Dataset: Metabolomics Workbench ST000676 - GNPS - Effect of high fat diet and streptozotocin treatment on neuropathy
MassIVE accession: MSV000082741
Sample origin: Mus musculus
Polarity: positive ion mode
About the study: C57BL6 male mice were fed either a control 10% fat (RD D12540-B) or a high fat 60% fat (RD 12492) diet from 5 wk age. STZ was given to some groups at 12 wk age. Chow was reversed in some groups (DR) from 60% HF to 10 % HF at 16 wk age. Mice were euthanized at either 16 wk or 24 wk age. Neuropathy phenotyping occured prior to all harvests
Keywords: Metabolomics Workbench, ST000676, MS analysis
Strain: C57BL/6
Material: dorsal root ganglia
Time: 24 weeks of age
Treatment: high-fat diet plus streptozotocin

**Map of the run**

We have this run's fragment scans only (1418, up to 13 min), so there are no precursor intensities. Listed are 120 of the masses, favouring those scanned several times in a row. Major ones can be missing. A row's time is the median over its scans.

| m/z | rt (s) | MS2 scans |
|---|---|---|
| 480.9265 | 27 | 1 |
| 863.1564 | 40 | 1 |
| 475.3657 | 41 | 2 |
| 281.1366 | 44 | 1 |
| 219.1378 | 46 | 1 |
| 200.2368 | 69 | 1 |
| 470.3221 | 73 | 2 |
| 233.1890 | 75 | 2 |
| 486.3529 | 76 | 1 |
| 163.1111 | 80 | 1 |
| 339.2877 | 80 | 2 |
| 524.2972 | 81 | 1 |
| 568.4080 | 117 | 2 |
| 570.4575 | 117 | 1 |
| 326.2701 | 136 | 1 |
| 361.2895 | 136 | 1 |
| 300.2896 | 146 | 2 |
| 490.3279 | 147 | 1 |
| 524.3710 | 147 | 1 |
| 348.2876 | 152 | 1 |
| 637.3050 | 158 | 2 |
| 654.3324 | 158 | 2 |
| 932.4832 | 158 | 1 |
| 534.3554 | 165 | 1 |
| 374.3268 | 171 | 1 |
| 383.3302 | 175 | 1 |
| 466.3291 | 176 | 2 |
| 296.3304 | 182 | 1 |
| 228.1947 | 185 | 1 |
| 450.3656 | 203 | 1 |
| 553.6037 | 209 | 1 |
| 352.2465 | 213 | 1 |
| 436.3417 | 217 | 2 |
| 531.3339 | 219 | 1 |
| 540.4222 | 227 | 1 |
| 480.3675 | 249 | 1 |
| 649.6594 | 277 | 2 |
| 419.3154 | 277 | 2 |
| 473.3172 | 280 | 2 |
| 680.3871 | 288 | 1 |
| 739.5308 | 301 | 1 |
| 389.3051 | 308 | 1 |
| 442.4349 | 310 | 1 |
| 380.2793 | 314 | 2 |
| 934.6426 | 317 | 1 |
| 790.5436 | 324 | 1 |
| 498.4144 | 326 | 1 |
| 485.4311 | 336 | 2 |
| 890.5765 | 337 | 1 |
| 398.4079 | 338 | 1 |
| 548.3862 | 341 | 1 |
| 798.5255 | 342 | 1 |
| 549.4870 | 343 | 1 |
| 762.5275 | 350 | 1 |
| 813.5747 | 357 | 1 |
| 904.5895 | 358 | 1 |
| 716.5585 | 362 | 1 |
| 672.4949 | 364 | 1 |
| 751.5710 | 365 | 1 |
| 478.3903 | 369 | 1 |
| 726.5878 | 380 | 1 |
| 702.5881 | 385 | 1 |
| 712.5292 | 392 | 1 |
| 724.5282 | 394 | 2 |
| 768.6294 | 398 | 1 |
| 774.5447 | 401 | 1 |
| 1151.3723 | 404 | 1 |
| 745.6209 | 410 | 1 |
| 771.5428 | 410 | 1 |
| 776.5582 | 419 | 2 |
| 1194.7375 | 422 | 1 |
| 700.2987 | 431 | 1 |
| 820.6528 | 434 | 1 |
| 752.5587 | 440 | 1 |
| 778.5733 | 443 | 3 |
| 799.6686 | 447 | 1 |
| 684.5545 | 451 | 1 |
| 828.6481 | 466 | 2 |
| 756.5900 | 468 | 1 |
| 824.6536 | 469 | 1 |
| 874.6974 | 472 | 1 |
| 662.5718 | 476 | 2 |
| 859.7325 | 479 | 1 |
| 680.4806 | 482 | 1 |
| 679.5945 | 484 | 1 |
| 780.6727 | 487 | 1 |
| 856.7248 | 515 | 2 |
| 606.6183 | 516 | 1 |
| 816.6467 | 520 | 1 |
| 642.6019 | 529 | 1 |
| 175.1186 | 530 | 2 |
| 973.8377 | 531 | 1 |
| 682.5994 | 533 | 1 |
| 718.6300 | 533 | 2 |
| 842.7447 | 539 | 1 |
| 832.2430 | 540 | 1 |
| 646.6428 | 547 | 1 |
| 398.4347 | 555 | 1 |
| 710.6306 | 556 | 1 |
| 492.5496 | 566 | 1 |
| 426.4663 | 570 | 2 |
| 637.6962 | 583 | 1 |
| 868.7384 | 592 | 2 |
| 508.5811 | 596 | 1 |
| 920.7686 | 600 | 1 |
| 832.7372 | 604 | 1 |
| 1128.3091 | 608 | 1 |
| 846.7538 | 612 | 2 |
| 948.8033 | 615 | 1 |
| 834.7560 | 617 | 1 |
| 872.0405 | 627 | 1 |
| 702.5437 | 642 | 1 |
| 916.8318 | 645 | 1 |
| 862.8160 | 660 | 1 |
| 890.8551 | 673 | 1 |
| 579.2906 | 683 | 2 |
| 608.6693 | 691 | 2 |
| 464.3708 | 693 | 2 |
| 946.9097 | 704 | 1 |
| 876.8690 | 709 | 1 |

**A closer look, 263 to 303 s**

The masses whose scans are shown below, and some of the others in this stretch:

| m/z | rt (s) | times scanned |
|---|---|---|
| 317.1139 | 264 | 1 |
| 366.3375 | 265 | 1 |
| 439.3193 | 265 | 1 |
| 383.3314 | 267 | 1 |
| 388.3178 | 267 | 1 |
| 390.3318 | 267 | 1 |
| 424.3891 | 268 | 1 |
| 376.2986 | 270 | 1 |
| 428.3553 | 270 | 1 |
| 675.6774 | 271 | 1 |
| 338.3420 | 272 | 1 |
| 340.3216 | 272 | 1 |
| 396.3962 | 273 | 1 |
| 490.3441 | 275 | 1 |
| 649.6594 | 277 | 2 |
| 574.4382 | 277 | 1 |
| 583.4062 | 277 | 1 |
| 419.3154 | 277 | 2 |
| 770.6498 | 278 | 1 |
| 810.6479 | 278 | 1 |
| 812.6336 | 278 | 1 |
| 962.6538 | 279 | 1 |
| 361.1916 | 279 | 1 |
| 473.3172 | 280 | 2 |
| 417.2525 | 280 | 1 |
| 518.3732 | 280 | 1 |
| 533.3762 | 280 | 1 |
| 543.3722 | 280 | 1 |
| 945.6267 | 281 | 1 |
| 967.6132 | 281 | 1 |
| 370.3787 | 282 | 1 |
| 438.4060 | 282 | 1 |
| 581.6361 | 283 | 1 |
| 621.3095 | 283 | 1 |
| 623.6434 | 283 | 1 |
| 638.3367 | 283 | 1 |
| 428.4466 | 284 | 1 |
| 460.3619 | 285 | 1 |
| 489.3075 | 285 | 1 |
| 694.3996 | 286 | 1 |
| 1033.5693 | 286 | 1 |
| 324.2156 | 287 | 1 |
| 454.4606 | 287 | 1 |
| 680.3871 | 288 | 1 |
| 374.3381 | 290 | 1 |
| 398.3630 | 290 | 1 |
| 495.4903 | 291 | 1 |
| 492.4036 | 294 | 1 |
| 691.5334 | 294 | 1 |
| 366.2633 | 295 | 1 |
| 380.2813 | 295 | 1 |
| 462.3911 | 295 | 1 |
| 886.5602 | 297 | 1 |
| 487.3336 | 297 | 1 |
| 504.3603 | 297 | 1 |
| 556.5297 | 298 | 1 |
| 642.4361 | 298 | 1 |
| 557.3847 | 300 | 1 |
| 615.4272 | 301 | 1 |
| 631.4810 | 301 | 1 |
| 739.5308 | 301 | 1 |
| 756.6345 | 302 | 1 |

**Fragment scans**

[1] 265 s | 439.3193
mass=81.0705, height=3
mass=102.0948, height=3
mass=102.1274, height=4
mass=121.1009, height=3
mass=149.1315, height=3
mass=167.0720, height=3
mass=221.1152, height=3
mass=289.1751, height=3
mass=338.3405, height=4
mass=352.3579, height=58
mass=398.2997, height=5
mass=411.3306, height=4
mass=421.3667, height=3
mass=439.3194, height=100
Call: Low-mass fragments fit 149.1315 C11H17+, 102.1274 C6H16N+.

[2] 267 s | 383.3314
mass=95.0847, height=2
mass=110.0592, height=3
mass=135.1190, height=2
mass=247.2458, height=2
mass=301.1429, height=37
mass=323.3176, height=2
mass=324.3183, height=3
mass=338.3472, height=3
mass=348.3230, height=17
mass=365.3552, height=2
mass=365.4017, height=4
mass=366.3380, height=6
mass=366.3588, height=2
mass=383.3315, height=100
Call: Best ion formula, uncertain: C27H43O+. The call may need more than this one scan.

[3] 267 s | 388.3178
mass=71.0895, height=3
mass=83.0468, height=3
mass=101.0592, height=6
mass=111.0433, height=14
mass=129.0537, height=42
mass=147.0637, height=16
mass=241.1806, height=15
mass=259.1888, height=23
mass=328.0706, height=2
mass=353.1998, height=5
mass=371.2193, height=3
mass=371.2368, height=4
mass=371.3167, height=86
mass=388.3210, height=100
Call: The ion is C23H43NNaO2+. This ion alone may not settle the call.
Peaks: 388.3210 = precursor; 111.0433 = C6H7O2+; 101.0592 = C5H9O2+

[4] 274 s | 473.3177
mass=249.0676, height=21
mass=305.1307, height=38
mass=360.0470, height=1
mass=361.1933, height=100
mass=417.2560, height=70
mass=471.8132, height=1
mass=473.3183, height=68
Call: Best ion formula, uncertain: C29H46O3P+. Class: Benzene and substituted derivatives.
Peaks: 473.3183 = precursor; 417.2560 = C25H38O3P+ loss of C4H8; 361.1933 = C21H30O3P+; 305.1307 = C17H22O3P+; 249.0676 = C13H14O3P+

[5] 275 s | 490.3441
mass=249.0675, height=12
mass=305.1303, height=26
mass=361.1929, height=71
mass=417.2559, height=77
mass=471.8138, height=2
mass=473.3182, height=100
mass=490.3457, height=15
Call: Best ion formula, uncertain: C29H49NO3P+. Class: Benzene and substituted derivatives.
Peaks: 490.3457 = precursor; 473.3182 = C29H46O3P+ loss of NH3; 417.2559 = C25H38O3P+ loss of C4H11N; 361.1929 = C21H30O3P+; 305.1303 = C17H22O3P+; 249.0675 = C13H14O3P+

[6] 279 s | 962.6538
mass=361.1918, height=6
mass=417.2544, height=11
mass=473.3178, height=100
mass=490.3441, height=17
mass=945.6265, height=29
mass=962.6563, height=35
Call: Best ion formula, uncertain: C58H94NO6P2+. Class: Benzene and substituted derivatives. This ion alone may not settle the call.
Peaks: 962.6563 = precursor; 945.6265 = C58H91O6P2+ loss of NH3

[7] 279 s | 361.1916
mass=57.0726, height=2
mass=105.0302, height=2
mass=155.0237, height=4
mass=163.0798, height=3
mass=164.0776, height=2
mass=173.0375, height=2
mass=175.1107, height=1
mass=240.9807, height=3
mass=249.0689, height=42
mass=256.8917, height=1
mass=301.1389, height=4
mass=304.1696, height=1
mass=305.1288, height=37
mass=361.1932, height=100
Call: Tentative formulas, best first: C21H30O3P+ 0.08. Neutral losses: C4H8 to 305.1288.

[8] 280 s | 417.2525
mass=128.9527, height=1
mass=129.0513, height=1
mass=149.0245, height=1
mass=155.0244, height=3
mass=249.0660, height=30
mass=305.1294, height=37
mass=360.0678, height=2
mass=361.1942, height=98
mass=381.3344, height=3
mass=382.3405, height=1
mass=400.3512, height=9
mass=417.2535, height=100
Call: C25H38O3P+; most likely C25H37O3P as [M+H]+. No structure assigned. Class: Benzene and substituted derivatives.
Possible structures for C25H37O3P [M+H]+ (probability): CC(C)(C)c1ccc(OP(C)(=O)Oc2ccc(C(C)(C)C)cc2C(C)(C)C)cc1 (in silico): 0.08; Cc1ccc(OP(O)Oc2ccc(C(C)(C)C)cc2C(C)(C)C)c(C(C)(C)C)c1: 0.05; Cc1cc(C(C)(C)C)ccc1OP(O)Oc1ccc(C(C)(C)C)cc1C(C)(C)C: 0.04; not listed: 0.83
Peaks: 417.2535 = precursor; 361.1942 = C21H30O3P+ loss of C4H8; 305.1294 = C17H22O3P+; 249.0660 = C13H14O3P+

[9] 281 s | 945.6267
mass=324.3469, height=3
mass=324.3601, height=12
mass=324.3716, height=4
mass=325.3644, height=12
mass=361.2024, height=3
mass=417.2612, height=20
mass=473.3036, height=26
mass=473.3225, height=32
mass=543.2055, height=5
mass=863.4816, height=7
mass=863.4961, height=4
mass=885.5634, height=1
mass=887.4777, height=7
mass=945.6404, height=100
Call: Best ion formula, uncertain: C58H91O6P2+. This ion alone may not settle the call.

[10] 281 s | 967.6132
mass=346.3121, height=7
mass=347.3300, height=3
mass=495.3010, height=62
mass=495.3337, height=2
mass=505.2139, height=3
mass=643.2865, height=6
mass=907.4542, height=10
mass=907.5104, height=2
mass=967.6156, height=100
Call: Best ion formula, uncertain: C58H90NaO6P2+. Class: Benzene and substituted derivatives. This ion alone may not settle the call.

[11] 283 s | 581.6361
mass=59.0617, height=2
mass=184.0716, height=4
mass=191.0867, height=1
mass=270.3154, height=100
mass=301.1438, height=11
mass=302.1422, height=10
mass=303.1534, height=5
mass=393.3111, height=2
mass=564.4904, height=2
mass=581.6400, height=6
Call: Tentative formulas, best first: C38H81N2O+ 0.17.

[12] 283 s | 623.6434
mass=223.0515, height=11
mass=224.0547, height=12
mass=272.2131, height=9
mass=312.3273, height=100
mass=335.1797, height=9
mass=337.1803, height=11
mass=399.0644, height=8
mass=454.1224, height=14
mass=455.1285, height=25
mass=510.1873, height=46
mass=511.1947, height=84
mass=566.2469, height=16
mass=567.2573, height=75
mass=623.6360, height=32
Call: Best ion formula, uncertain: C40H83N2O2+. A better scan would help confirm this.

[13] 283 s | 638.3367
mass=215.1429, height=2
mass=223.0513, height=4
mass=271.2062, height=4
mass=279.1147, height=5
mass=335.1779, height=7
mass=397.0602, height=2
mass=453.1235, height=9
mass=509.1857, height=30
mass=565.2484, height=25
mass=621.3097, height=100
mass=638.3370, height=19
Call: Best ion formula, uncertain: C33H54NO7P2+.
Possible structures for C33H50O7P2 [M+NH4]+ (probability): CC(C)(C)c1ccc(OP2OCC3(CO2)COP(=O)(Oc2ccc(C(C)(C)C)cc2C(C)(C)C)OC3)c(C(C)(C)C)c1: 0.39; not listed: 0.61
Peaks: 638.3370 = precursor; 621.3097 = C33H51O7P2+ loss of NH3; 565.2484 = C29H43O7P2+ loss of C4H11N; 509.1857 = C25H35O7P2+; 453.1235 = C21H27O7P2+; 279.1147 = C15H20O3P+; 223.0513 = C11H12O3P+

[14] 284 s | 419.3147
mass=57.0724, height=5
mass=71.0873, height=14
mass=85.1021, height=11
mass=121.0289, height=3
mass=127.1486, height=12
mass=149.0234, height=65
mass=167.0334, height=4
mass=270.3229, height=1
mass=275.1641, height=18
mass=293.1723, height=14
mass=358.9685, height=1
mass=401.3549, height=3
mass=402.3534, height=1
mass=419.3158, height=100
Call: Likely Diisononyl phthalate, CC(C)CCCCCCOC(=O)c1ccccc1C(=O)OCCCCCCC(C)C or a close isomer (C26H42O4, [M+H]+). Class: Benzene and substituted derivatives.
Peaks: 419.3158 = precursor; 275.1641 = C17H23O3+; 167.0334 = C8H7O4+; 149.0234 = C8H5O3+; 127.1486 = C9H19+; 121.0289 = C7H5O2+; 85.1021 = C6H13+

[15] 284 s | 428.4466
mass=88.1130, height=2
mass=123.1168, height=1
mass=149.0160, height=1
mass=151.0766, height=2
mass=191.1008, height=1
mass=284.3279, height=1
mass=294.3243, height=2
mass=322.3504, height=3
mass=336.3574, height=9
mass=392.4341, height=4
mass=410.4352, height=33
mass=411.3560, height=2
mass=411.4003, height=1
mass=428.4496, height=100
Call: Tentative formulas, best first: C27H58NO2+ 0.65. Top candidate: [M+H]+ of C27H57NO2. Under C27H58NO2+: peaks explained: 410.4352 C27H56NO+, 88.1130 C5H14N+. Neutral losses: H2O to 410.4352.

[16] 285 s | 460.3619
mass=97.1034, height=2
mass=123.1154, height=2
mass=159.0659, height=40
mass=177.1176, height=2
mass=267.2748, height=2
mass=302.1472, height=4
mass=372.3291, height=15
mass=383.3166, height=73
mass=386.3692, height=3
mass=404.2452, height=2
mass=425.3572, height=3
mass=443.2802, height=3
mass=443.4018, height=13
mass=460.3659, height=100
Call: Best ion formula, uncertain: C25H50NO6+.
Peaks: 460.3659 = precursor; 383.3166 = C23H43O4+ loss of C2H7NO2; 159.0659 = C7H11O4+

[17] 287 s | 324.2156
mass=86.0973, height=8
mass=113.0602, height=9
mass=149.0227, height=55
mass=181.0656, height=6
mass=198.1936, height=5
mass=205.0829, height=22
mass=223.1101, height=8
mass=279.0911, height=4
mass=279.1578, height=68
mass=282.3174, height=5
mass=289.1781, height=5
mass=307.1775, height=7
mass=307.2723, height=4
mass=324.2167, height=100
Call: The ion is C18H30NO4+. A better scan would help confirm this.
Peaks: 324.2167 = precursor; 289.1781 = C18H25O3+ loss of H2O + NH3; 279.1578 = C16H23O4+ loss of C2H7N; 149.0227 = C8H5O3+; 113.0602 = C6H9O2+; 86.0973 = C5H12N+

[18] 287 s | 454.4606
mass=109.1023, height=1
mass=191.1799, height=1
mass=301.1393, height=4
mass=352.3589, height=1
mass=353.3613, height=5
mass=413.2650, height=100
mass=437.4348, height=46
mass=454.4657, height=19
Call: Best ion formula, uncertain: C29H60NO2+. Some main peaks are unassigned, so the spectrum may be mixed.

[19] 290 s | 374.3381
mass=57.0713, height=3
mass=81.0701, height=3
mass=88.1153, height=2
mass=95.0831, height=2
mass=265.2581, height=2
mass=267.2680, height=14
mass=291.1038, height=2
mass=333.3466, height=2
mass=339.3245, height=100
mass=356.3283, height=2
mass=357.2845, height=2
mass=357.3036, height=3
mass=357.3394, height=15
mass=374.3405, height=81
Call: Tentative formulas, best first: C20H44N3O3+ 0.09.

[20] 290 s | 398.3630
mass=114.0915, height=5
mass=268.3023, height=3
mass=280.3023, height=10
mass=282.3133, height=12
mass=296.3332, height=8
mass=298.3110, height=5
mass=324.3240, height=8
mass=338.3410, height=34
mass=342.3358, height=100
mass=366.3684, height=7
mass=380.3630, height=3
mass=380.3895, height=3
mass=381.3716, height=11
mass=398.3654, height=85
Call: Best ion formula, uncertain: C24H48NO3+. A better scan would help confirm this.
Peaks: 398.3654 = precursor; 342.3358 = C21H44NO2+ loss of C3H4O; 338.3410 = C22H44NO+ loss of C2H4O2; 298.3110 = C19H40NO+; 114.0915 = C6H12NO+

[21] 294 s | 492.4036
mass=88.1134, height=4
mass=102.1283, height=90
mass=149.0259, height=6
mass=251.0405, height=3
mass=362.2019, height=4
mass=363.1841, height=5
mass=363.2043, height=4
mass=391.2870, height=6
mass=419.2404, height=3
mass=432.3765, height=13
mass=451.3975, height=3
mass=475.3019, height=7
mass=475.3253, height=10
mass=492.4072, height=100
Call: Best ion formula, uncertain: C30H54NO4+. A better scan would help confirm this.
Peaks: 492.4072 = precursor; 102.1283 = C6H16N+

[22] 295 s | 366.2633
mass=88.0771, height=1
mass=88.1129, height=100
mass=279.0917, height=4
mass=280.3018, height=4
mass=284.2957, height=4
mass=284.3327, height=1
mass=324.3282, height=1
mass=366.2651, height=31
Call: Best ion formula, uncertain: C21H36NO4+.
Peaks: 366.2651 = precursor; 88.1129 = C5H14N+

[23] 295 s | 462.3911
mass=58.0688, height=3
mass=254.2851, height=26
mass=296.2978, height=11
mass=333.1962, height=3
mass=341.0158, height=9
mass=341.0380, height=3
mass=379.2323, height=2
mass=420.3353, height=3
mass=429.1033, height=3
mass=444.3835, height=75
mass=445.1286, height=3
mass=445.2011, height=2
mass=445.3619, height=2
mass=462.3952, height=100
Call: C29H52NO3+; most likely C29H51NO3 as [M+H]+. No structure assigned.
Peaks: 462.3952 = precursor; 444.3835 = C29H50NO2+ loss of H2O; 254.2851 = C17H36N+

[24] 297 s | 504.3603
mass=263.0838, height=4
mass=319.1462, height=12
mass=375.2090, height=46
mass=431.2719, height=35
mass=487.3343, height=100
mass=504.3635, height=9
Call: Best ion formula, uncertain: C30H51NO3P+. This ion alone may not settle the call.
Peaks: 504.3635 = precursor; 487.3343 = C30H48O3P+ loss of NH3; 431.2719 = C26H40O3P+ loss of C4H11N; 375.2090 = C22H32O3P+; 319.1462 = C18H24O3P+; 263.0838 = C14H16O3P+

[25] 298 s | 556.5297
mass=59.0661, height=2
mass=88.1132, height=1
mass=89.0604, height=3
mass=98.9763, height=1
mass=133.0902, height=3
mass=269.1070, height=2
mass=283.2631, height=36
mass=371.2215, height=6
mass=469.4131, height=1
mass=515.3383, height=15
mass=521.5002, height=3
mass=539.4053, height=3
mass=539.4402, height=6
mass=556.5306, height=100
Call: Best ion formula, uncertain: C34H70NO4+. The call may need more than this one scan.
Peaks: 556.5306 = precursor; 283.2631 = C18H35O2+

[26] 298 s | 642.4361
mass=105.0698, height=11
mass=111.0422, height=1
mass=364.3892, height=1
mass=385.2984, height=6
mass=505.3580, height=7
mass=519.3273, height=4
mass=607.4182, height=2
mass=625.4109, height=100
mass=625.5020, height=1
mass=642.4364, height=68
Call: Best ion formula, uncertain: C38H60NO7+.
Possible structures for C38H56O7 [M+NH4]+ (probability): CCCCCCCCCCCCCCCC(=O)OCC(O)C1OC(c2ccc(C)cc2)OC2COC(c3ccc(C)cc3)OC21 (in silico): 0.10; not listed: 0.90
Peaks: 642.4364 = precursor; 625.4109 = C38H57O7+ loss of NH3; 105.0698 = C8H9+

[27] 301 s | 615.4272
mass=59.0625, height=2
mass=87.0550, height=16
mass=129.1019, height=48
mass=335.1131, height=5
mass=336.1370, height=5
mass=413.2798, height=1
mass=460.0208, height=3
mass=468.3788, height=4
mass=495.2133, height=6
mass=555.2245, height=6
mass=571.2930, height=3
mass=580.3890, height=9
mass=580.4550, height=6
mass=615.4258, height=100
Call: Neutral losses: H2O + NH3 to 580.3890. Low-mass fragments fit 87.0550 C3H7N2O+.

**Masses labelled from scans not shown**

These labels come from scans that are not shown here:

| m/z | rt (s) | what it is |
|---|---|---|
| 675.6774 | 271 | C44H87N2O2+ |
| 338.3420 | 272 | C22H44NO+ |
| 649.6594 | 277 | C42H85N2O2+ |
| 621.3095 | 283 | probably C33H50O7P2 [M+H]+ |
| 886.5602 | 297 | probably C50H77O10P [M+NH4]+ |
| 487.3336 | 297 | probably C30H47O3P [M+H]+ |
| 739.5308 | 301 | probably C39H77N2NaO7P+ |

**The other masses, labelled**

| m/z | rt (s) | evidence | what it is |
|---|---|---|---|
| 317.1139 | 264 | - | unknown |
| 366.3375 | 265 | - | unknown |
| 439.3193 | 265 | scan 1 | unknown |
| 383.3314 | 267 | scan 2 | tentatively C27H43O+ |
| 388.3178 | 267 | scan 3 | probably C23H43NNaO2+ |
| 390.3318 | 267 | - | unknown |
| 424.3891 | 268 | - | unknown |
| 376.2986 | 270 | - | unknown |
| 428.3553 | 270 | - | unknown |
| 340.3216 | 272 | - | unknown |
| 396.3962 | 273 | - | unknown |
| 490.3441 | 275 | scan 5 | tentatively C29H49NO3P+ |
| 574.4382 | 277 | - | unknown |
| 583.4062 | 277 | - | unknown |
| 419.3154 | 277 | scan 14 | likely Diisononyl phthalate or an isomer, C26H42O4 [M+H]+, usually a lab contaminant |
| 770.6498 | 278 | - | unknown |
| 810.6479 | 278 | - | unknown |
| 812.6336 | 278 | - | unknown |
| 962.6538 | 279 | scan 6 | tentatively C58H94NO6P2+ |
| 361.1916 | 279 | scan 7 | unknown |
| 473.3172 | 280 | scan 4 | tentatively C29H46O3P+ |
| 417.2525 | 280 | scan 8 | probably C25H37O3P [M+H]+ |
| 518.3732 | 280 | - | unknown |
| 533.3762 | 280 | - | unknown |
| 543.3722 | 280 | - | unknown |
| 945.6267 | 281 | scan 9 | tentatively C58H91O6P2+ |
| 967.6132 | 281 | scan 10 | tentatively C58H90NaO6P2+ |
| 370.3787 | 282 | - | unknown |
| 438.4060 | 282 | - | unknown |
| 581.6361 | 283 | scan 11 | unknown |
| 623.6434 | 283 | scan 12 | tentatively C40H83N2O2+ |
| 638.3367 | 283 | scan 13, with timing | probably [M+NH4]+ of the molecule that gives 621.3095 (C33H50O7P2) |
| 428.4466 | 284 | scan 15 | unknown |
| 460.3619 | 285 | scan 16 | tentatively C25H50NO6+ |
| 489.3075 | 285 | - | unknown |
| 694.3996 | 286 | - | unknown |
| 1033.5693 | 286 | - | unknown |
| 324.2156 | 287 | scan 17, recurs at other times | probably C18H30NO4+ (perhaps background, or a peak's tail) |
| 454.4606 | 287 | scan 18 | tentatively C29H60NO2+ (the spectrum may be mixed) |
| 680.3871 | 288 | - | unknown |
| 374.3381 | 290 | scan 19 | unknown |
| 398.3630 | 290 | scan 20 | tentatively C24H48NO3+ |
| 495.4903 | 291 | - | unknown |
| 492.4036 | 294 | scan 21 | tentatively C30H54NO4+ |
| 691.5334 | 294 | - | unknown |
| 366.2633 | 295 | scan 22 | tentatively C21H36NO4+ |
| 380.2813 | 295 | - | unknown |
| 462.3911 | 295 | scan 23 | probably C29H51NO3 [M+H]+ |
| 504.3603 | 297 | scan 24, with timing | probably [M+NH4]+ of the molecule that gives 487.3336 (C30H47O3P) |
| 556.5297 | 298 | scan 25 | tentatively C34H70NO4+ |
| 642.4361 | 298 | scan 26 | tentatively C38H60NO7+ |
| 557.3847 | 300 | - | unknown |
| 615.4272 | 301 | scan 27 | unknown |
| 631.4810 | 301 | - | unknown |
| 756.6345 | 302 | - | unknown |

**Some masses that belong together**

- At 283 s, 2 masses probably come from one molecule, C33H50O7P2: 621.3095 [M+H]+ and 638.3367 [M+NH4]+.
- At 297 s, 2 masses probably come from one molecule, C30H47O3P: 487.3336 [M+H]+ and 504.3603 [M+NH4]+.